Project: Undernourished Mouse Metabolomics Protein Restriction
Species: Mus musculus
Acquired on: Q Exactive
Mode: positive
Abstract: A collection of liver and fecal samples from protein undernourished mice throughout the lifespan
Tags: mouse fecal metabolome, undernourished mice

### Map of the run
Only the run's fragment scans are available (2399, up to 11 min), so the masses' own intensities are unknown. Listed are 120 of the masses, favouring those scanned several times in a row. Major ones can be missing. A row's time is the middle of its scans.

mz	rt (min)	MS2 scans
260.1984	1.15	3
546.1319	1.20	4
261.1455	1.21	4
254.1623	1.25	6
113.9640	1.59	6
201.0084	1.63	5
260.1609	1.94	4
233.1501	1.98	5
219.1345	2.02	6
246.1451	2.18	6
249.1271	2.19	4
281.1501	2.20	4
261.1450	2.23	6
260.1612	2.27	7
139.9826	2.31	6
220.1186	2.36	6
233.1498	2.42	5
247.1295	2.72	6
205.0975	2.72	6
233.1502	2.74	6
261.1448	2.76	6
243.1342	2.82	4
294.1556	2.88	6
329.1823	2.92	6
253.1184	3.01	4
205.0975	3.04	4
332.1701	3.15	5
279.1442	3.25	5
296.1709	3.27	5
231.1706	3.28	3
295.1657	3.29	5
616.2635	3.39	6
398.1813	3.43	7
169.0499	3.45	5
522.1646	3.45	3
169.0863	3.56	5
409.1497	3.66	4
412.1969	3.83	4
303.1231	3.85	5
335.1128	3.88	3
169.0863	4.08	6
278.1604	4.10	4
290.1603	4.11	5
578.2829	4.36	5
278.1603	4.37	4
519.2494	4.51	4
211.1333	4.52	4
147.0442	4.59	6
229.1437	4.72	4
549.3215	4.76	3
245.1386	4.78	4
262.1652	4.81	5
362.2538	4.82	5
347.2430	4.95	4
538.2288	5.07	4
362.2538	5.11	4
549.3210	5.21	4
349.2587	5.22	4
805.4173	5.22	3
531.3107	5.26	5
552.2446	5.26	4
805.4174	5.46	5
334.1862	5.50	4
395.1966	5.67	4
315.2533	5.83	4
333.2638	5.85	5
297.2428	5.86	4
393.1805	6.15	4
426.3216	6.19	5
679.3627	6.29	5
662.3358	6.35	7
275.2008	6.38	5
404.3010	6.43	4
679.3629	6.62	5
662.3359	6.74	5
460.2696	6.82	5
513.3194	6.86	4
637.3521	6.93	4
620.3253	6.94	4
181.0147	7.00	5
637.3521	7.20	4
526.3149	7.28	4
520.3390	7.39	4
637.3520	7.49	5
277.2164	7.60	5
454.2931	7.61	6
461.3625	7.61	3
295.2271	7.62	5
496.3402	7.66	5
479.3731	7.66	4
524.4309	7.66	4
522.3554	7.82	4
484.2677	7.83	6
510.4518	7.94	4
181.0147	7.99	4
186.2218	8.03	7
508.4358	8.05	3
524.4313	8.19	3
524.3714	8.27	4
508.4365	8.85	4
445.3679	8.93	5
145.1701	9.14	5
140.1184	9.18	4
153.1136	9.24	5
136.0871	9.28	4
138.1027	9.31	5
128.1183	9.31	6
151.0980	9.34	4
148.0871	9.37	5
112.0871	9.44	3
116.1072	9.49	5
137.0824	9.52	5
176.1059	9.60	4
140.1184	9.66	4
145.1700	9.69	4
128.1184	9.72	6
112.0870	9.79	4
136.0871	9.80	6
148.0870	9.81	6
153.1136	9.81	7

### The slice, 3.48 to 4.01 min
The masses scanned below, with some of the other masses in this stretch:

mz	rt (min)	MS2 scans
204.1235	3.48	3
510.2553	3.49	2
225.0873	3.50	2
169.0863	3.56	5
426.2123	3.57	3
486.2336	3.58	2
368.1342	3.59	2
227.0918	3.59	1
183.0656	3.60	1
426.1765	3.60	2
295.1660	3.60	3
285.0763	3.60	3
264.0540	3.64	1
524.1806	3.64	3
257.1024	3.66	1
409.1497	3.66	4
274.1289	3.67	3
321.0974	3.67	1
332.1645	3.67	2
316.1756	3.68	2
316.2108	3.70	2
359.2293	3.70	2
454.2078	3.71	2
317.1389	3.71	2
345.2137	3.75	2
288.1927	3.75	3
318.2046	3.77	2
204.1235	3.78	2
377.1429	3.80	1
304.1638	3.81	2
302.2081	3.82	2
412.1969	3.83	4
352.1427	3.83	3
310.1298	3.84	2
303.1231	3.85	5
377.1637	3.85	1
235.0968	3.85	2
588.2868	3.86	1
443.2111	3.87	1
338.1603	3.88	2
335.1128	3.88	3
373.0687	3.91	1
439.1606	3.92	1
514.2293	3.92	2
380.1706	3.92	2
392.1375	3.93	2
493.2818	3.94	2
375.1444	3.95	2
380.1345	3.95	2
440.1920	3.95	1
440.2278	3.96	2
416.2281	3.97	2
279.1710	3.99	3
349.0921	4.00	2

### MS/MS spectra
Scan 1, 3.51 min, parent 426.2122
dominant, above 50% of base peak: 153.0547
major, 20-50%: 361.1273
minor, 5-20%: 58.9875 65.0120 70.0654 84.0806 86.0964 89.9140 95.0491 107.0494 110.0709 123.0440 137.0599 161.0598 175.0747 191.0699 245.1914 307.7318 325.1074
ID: Ion formula probably C21H32NO8+. (p = 0.82).
Fragment ions:
95.0491: C6H7O+
107.0494: C7H7O+
123.0440: C7H7O2+
137.0599: C8H9O2+
153.0547: C8H9O3+
161.0598: C10H9O2+
175.0747: C11H11O2+
191.0699: C11H11O3+

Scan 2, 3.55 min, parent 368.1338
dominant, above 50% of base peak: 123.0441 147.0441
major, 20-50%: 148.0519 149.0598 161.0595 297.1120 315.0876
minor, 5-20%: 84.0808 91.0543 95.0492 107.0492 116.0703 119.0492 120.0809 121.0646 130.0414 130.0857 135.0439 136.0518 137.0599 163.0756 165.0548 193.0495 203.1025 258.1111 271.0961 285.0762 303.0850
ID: Ion C17H22NO8+, likely [M+NH4]+ of C17H18O8; structure open. (p = 0.96).
Fragment ions:
91.0543: C7H7+
95.0492: C6H7O+
107.0492: C7H7O+
119.0492: C8H7O+
121.0646: C8H9O+
123.0441: C7H7O2+
135.0439: C8H7O2+
136.0518: C8H8O2+•
137.0599: C8H9O2+
147.0441: C9H7O2+
148.0519: C9H8O2+•
149.0598: C9H9O2+
161.0595: C10H9O2+
163.0756: C10H11O2+
165.0548: C9H9O3+
193.0495: C10H9O4+
271.0961: C16H15O4+
285.0762: C16H13O5+
315.0876: C17H15O6+ (loss of 2 H2O + NH3)

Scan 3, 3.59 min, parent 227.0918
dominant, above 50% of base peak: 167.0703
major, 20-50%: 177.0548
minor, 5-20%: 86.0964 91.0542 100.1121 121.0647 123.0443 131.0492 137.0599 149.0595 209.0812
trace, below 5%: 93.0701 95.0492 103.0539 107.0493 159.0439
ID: Ion C11H15O5+, likely [M+H]+ of C11H14O5; structure open. (p = 0.95).
Fragment ions:
91.0542: C7H7+
93.0701: C7H9+
95.0492: C6H7O+
103.0539: C8H7+
107.0493: C7H7O+
121.0647: C8H9O+
123.0443: C7H7O2+
131.0492: C9H7O+
137.0599: C8H9O2+ (loss of C3H6O3)
149.0595: C9H9O2+ (loss of C2H6O3)
159.0439: C10H7O2+
167.0703: C9H11O3+ (loss of C2H4O2)
177.0548: C10H9O3+
209.0812: C11H13O4+ (loss of H2O)

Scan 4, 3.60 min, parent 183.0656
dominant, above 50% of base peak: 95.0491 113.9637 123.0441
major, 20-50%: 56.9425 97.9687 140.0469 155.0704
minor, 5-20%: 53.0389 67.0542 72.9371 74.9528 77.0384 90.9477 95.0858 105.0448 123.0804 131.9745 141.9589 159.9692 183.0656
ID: Ion formula C9H11O4+; adduct and structure open. (p = 1.00).
Fragment ions:
53.0389: C4H5+
67.0542: C5H7+
77.0384: C6H5+
95.0491: C6H7O+ (loss of C3H4O3)
95.0858: C7H11+ (loss of C2O4)
123.0441: C7H7O2+ (loss of C2H4O2)
140.0469: C7H8O3+•
155.0704: C8H11O3+ (loss of CO)
183.0656: C9H11O4+ (precursor)

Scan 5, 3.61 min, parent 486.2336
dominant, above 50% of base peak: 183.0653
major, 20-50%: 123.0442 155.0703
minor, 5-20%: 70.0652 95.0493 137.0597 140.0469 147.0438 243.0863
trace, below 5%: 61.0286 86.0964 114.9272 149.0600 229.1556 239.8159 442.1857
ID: Ion C23H36NO10+, likely [M+NH4]+ of C23H32O10; structure open. (p = 0.98).
Fragment ions:
61.0286: C2H5O2+
95.0493: C6H7O+
123.0442: C7H7O2+
137.0597: C8H9O2+
147.0438: C9H7O2+
149.0600: C9H9O2+
155.0703: C8H11O3+
183.0653: C9H11O4+
243.0863: C11H15O6+

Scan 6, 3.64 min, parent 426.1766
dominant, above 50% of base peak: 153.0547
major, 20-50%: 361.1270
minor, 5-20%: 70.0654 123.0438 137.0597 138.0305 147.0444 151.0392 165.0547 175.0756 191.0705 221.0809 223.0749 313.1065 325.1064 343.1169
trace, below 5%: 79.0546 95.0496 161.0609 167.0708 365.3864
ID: Ion formula probably C20H28NO9+. (p = 0.75).
Fragment ions:
70.0654: C4H8N+
79.0546: C6H7+
95.0496: C6H7O+
123.0438: C7H7O2+
137.0597: C8H9O2+
147.0444: C9H7O2+
151.0392: C8H7O3+
153.0547: C8H9O3+
165.0547: C9H9O3+
167.0708: C9H11O3+
175.0756: C11H11O2+
191.0705: C11H11O3+
221.0809: C12H13O4+
223.0749: C15H11O2+
313.1065: C18H17O5+
325.1064: C19H17O5+
343.1169: C19H19O6+
361.1270: C19H21O7+

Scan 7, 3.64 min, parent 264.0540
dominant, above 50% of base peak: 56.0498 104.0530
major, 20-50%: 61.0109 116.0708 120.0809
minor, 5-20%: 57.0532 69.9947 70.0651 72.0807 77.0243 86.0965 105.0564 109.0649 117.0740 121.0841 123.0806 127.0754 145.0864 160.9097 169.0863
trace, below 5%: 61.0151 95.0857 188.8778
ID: Ranked ion formulas (unconfirmed): C9H14NO6S+, score 0.75. Top candidate: [M+H]+ of C9H13NO6S. Assuming C9H14NO6S+: assigned product ions: 169.0863 C9H13O3+, 145.0864 C7H13O3+, 127.0754 C7H11O2+, 123.0806 C8H11O+, 120.0809 C8H10N+, 116.0708 C5H10NO2+, 109.0649 C7H9O+, 104.0530 C4H10NS+, 95.0857 C7H11+, 86.0965 C5H12N+, 77.0243 C2H5O3+, 72.0807 C4H10N+, 70.0651 C4H8N+, 61.0109 C2H5S+, 56.0498 C3H6N+.

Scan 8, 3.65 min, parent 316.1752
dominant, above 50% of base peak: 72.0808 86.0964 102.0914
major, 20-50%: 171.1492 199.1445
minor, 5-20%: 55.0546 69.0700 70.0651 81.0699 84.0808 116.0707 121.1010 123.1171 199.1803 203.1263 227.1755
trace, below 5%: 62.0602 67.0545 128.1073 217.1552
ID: Ion formula probably C15H26NO6+. A better scan would help confirm this. (p = 0.77).
Fragment ions:
55.0546: C4H7+
62.0602: C2H8NO+
67.0545: C5H7+
69.0700: C5H9+
70.0651: C4H8N+
72.0808: C4H10N+
81.0699: C6H9+
84.0808: C5H10N+
86.0964: C5H12N+
102.0914: C5H12NO+
116.0707: C5H10NO2+
121.1010: C9H13+
123.1171: C9H15+
128.1073: C7H14NO+

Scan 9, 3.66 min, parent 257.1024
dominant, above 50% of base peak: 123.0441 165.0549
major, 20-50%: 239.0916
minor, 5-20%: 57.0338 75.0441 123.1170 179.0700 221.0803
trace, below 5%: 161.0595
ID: Ion formula C12H17O6+; adduct and structure open. (p = 1.00). Class: Glycerolipids.
Fragment ions:
57.0338: C3H5O+
75.0441: C3H7O2+
123.0441: C7H7O2+
123.1170: C9H15+
161.0595: C10H9O2+
165.0549: C9H9O3+ (loss of C3H8O3)
179.0700: C10H11O3+ (loss of C2H6O3)
221.0803: C12H13O4+ (loss of 2 H2O)
239.0916: C12H15O5+ (loss of H2O)

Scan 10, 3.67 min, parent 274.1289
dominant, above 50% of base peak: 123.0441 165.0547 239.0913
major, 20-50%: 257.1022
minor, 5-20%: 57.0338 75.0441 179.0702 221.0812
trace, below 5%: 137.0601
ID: Ion C12H20NO6+, likely [M+NH4]+ of C12H16O6; structure open. (p = 1.00).
Fragment ions:
57.0338: C3H5O+
75.0441: C3H7O2+
123.0441: C7H7O2+
137.0601: C8H9O2+
165.0547: C9H9O3+
179.0702: C10H11O3+
221.0812: C12H13O4+ (loss of 2 H2O + NH3)
239.0913: C12H15O5+ (loss of H2O + NH3)
257.1022: C12H17O6+ (loss of NH3)

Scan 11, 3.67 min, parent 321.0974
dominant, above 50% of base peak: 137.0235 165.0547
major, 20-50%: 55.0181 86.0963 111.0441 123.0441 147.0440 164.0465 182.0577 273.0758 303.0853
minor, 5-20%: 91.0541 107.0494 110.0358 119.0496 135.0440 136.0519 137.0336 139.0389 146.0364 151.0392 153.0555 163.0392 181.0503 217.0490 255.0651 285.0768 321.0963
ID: C16H17O7+ fits the precursor's mass; [M+H]+ of C16H16O7. Structure not assigned.
Fragment ions:
55.0181: C3H3O+
91.0541: C7H7+
107.0494: C7H7O+
111.0441: C6H7O2+
119.0496: C8H7O+
123.0441: C7H7O2+
135.0440: C8H7O2+
136.0519: C8H8O2+•
137.0235: C7H5O3+
139.0389: C7H7O3+
147.0440: C9H7O2+
151.0392: C8H7O3+
153.0555: C8H9O3+
163.0392: C9H7O3+
164.0465: C9H8O3+•
165.0547: C9H9O3+
181.0503: C9H9O4+
182.0577: C9H10O4+•
217.0490: C12H9O4+
255.0651: C15H11O4+
273.0758: C15H13O5+ (loss of CH4O2)
285.0768: C16H13O5+ (loss of 2 H2O)
303.0853: C16H15O6+ (loss of H2O)
321.0963: C16H17O7+ (precursor)

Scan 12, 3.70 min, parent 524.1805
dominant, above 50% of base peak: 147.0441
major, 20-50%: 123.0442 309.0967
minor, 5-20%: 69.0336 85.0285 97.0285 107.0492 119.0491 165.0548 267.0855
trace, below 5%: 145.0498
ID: Formula only (level 4): ion C21H34NO12S+; adduct uncertain.
Fragment ions:
69.0336: C4H5O+
85.0285: C4H5O2+
97.0285: C5H5O2+
107.0492: C7H7O+
119.0491: C8H7O+
123.0442: C7H7O2+
145.0498: C6H9O4+
147.0441: C9H7O2+
165.0548: C9H9O3+
267.0855: C13H15O6+
309.0967: C15H17O7+

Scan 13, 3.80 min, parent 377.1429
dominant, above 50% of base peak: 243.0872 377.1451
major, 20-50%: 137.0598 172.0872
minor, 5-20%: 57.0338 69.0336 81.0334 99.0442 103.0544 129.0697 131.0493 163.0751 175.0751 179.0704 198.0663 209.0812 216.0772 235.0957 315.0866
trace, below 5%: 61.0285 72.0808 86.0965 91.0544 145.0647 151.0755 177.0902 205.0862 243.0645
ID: Small ions: 172.0872 C10H10N3+, 129.0697 C10H9+, 103.0544 C8H7+, 99.0442 C5H7O2+, 91.0544 C7H7+, 86.0965 C5H12N+, 81.0334 C5H5O+, 72.0808 C4H10N+, 69.0336 C4H5O+, 61.0285 C2H5O2+, 57.0338 C3H5O+.

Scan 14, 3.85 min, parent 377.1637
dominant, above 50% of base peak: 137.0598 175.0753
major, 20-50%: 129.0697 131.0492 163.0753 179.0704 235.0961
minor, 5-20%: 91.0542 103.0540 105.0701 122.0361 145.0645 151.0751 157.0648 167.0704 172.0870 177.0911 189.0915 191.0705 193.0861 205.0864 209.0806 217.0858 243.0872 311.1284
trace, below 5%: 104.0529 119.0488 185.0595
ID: Small ions: 172.0870 C10H10N3+, 129.0697 C10H9+, 105.0701 C8H9+, 103.0540 C8H7+, 91.0542 C7H7+.

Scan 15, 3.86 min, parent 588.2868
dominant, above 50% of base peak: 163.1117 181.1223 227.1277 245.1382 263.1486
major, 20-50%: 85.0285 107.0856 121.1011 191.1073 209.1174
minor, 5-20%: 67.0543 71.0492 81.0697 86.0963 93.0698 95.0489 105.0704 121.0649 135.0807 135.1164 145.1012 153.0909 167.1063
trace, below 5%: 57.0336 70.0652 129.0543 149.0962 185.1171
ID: Ion formula C24H46NO15+; adduct and structure open. (p = 0.93).
Fragment ions:
57.0336: C3H5O+
67.0543: C5H7+
71.0492: C4H7O+
81.0697: C6H9+
85.0285: C4H5O2+
93.0698: C7H9+
95.0489: C6H7O+
105.0704: C8H9+
107.0856: C8H11+
121.0649: C8H9O+
121.1011: C9H13+
129.0543: C6H9O3+
135.0807: C9H11O+
135.1164: C10H15+
145.1012: C11H13+
149.0962: C10H13O+
153.0909: C9H13O2+
163.1117: C11H15O+
167.1063: C10H15O2+
181.1223: C11H17O2+
185.1171: C10H17O3+
191.1073: C12H15O2+
209.1174: C12H17O3+
227.1277: C12H19O4+
245.1382: C12H21O5+
263.1486: C12H23O6+

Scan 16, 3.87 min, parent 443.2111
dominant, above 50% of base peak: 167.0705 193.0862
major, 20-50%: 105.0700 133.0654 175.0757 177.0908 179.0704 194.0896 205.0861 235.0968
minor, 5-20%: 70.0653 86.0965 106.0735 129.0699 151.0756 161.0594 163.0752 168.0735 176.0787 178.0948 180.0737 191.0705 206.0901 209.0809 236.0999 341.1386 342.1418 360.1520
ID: Small ions: 167.0705 C9H11O3+, 151.0756 C9H11O2+, 129.0699 C10H9+, 105.0700 C8H9+, 86.0965 C5H12N+, 70.0653 C4H8N+.

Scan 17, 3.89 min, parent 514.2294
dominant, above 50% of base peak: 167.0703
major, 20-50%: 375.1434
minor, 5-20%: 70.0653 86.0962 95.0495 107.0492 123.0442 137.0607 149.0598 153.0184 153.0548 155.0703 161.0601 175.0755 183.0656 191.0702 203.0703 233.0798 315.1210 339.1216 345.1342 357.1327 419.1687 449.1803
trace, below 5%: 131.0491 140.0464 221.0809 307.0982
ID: Ion C24H36NO11+, likely [M+NH4]+ of C24H32O11; structure open. (p = 0.97).
Fragment ions:
95.0495: C6H7O+
107.0492: C7H7O+
123.0442: C7H7O2+
131.0491: C9H7O+
137.0607: C8H9O2+
149.0598: C9H9O2+
153.0184: C7H5O4+
153.0548: C8H9O3+
155.0703: C8H11O3+
161.0601: C10H9O2+
167.0703: C9H11O3+
175.0755: C11H11O2+
183.0656: C9H11O4+
191.0702: C11H11O3+
203.0703: C12H11O3+
221.0809: C12H13O4+
419.1687: C22H27O8+
449.1803: C23H29O9+

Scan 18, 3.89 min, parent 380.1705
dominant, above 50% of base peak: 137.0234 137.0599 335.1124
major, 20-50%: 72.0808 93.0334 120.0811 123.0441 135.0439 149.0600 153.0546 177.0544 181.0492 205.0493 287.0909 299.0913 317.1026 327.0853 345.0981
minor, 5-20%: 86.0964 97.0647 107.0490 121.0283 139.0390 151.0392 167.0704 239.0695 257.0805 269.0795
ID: Ion formula C19H26NO7+; adduct and structure open. (p = 0.97).
Fragment ions:
72.0808: C4H10N+
86.0964: C5H12N+
93.0334: C6H5O+
97.0647: C6H9O+
107.0490: C7H7O+
120.0811: C8H10N+
121.0283: C7H5O2+
123.0441: C7H7O2+
135.0439: C8H7O2+
137.0234: C7H5O3+
137.0599: C8H9O2+
139.0390: C7H7O3+
149.0600: C9H9O2+
151.0392: C8H7O3+
153.0546: C8H9O3+
167.0704: C9H11O3+
177.0544: C10H9O3+
181.0492: C9H9O4+
205.0493: C11H9O4+
287.0909: C16H15O5+
299.0913: C17H15O5+
317.1026: C17H17O6+
335.1124: C17H19O7+ (loss of C2H7N)

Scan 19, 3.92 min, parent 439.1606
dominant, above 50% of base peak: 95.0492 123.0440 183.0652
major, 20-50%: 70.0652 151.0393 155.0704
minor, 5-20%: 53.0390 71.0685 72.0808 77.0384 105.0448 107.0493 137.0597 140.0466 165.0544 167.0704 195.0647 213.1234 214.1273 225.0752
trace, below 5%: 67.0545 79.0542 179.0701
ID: Small ions: 155.0704 C8H11O3+, 123.0440 C7H7O2+, 107.0493 C7H7O+, 105.0448 C6H5N2+, 95.0492 C6H7O+, 77.0384 C6H5+, 72.0808 C4H10N+, 70.0652 C4H8N+, 53.0390 C4H5+. Commonly read as 70.0652 (proline immonium), though other structures fit.

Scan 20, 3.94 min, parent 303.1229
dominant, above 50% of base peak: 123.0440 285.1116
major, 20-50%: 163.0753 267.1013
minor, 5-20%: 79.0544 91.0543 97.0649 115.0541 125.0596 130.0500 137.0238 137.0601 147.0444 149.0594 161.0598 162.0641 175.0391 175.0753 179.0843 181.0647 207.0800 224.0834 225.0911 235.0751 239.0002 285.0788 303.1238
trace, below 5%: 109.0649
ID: Ion formula C17H19O5+; adduct and structure open. (p = 0.99).
Fragment ions:
79.0544: C6H7+
91.0543: C7H7+
97.0649: C6H9O+
109.0649: C7H9O+
115.0541: C9H7+
123.0440: C7H7O2+
125.0596: C7H9O2+
137.0238: C7H5O3+
137.0601: C8H9O2+
147.0444: C9H7O2+
149.0594: C9H9O2+
161.0598: C10H9O2+
163.0753: C10H11O2+
175.0391: C10H7O3+
175.0753: C11H11O2+
181.0647: C13H9O+
207.0800: C15H11O+
225.0911: C15H13O2+ (loss of C2H6O3)
235.0751: C16H11O2+
267.1013: C17H15O3+ (loss of 2 H2O)
285.1116: C17H17O4+ (loss of H2O)
303.1238: C17H19O5+ (precursor)

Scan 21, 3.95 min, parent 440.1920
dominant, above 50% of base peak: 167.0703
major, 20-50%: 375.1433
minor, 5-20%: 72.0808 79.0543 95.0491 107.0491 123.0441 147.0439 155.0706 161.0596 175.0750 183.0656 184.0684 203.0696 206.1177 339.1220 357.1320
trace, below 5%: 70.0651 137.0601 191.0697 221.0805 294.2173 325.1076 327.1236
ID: Ion C21H30NO9+, likely [M+NH4]+ of C21H26O9; structure open. (p = 1.00).
Fragment ions:
79.0543: C6H7+
95.0491: C6H7O+
107.0491: C7H7O+
123.0441: C7H7O2+
137.0601: C8H9O2+
147.0439: C9H7O2+
155.0706: C8H11O3+
161.0596: C10H9O2+
167.0703: C9H11O3+
175.0750: C11H11O2+
183.0656: C9H11O4+
191.0697: C11H11O3+
203.0696: C12H11O3+
206.1177: C12H16NO2+
221.0805: C12H13O4+
325.1076: C19H17O5+
327.1236: C19H19O5+
339.1220: C20H19O5+
357.1320: C20H21O6+
375.1433: C20H23O7+

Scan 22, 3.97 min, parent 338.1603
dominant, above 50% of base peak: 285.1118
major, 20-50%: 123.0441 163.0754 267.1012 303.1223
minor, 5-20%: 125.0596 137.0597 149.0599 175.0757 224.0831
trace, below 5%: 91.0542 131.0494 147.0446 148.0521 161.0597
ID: Ion formula C17H24NO6+; adduct and structure open. (p = 0.99).
Fragment ions:
91.0542: C7H7+
123.0441: C7H7O2+
125.0596: C7H9O2+
131.0494: C9H7O+
137.0597: C8H9O2+
147.0446: C9H7O2+
149.0599: C9H9O2+
161.0597: C10H9O2+
163.0754: C10H11O2+
175.0757: C11H11O2+
267.1012: C17H15O3+
285.1118: C17H17O4+ (loss of 2 H2O + NH3)
303.1223: C17H19O5+ (loss of H2O + NH3)

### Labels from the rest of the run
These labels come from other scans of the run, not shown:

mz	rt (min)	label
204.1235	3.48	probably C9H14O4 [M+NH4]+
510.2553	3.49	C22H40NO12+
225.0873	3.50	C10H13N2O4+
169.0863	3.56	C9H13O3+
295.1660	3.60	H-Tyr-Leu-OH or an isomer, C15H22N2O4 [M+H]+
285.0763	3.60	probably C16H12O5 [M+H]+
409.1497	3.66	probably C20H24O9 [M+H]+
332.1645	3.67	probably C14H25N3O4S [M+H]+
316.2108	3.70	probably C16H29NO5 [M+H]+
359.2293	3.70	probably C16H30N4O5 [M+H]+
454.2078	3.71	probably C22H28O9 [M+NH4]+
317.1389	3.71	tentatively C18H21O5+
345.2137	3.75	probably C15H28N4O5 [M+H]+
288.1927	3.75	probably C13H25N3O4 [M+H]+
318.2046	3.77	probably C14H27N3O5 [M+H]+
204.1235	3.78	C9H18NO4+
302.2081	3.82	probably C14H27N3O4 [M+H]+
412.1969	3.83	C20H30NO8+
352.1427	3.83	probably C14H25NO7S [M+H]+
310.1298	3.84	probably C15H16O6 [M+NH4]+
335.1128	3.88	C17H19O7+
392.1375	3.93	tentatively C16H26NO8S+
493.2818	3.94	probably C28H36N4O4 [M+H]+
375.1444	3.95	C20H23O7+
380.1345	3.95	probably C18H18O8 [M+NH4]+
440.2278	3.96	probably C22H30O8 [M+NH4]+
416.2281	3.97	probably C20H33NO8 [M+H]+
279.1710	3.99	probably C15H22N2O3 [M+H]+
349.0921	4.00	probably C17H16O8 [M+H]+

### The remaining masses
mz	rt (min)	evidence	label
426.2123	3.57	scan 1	tentatively C21H32NO8+
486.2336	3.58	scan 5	probably C23H32O10 [M+NH4]+
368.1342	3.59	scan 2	probably C17H18O8 [M+NH4]+
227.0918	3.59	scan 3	probably C11H14O5 [M+H]+
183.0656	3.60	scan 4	C9H11O4+
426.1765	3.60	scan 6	tentatively C20H28NO9+
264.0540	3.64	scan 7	unlabelled
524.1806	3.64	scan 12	C21H34NO12S+
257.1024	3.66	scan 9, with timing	probably [M+H]+ of the molecule that gives 274.1289 (C12H16O6)
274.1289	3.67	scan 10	probably C12H16O6 [M+NH4]+
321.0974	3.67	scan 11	probably C16H16O7 [M+H]+
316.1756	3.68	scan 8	tentatively C15H26NO6+
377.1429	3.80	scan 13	unlabelled
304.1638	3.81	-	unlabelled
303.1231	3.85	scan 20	C17H19O5+
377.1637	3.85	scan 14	unlabelled
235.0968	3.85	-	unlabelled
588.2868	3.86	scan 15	C24H46NO15+
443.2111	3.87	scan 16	unlabelled
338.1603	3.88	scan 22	C17H24NO6+
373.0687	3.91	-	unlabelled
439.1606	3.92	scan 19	unlabelled
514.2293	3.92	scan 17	probably C24H32O11 [M+NH4]+
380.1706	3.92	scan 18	C19H26NO7+
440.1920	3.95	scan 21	probably C21H26O9 [M+NH4]+

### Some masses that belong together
- At 3.67 min, 2 masses probably come from one molecule, C12H16O6: 274.1289 [M+NH4]+ and 257.1024 [M+H]+.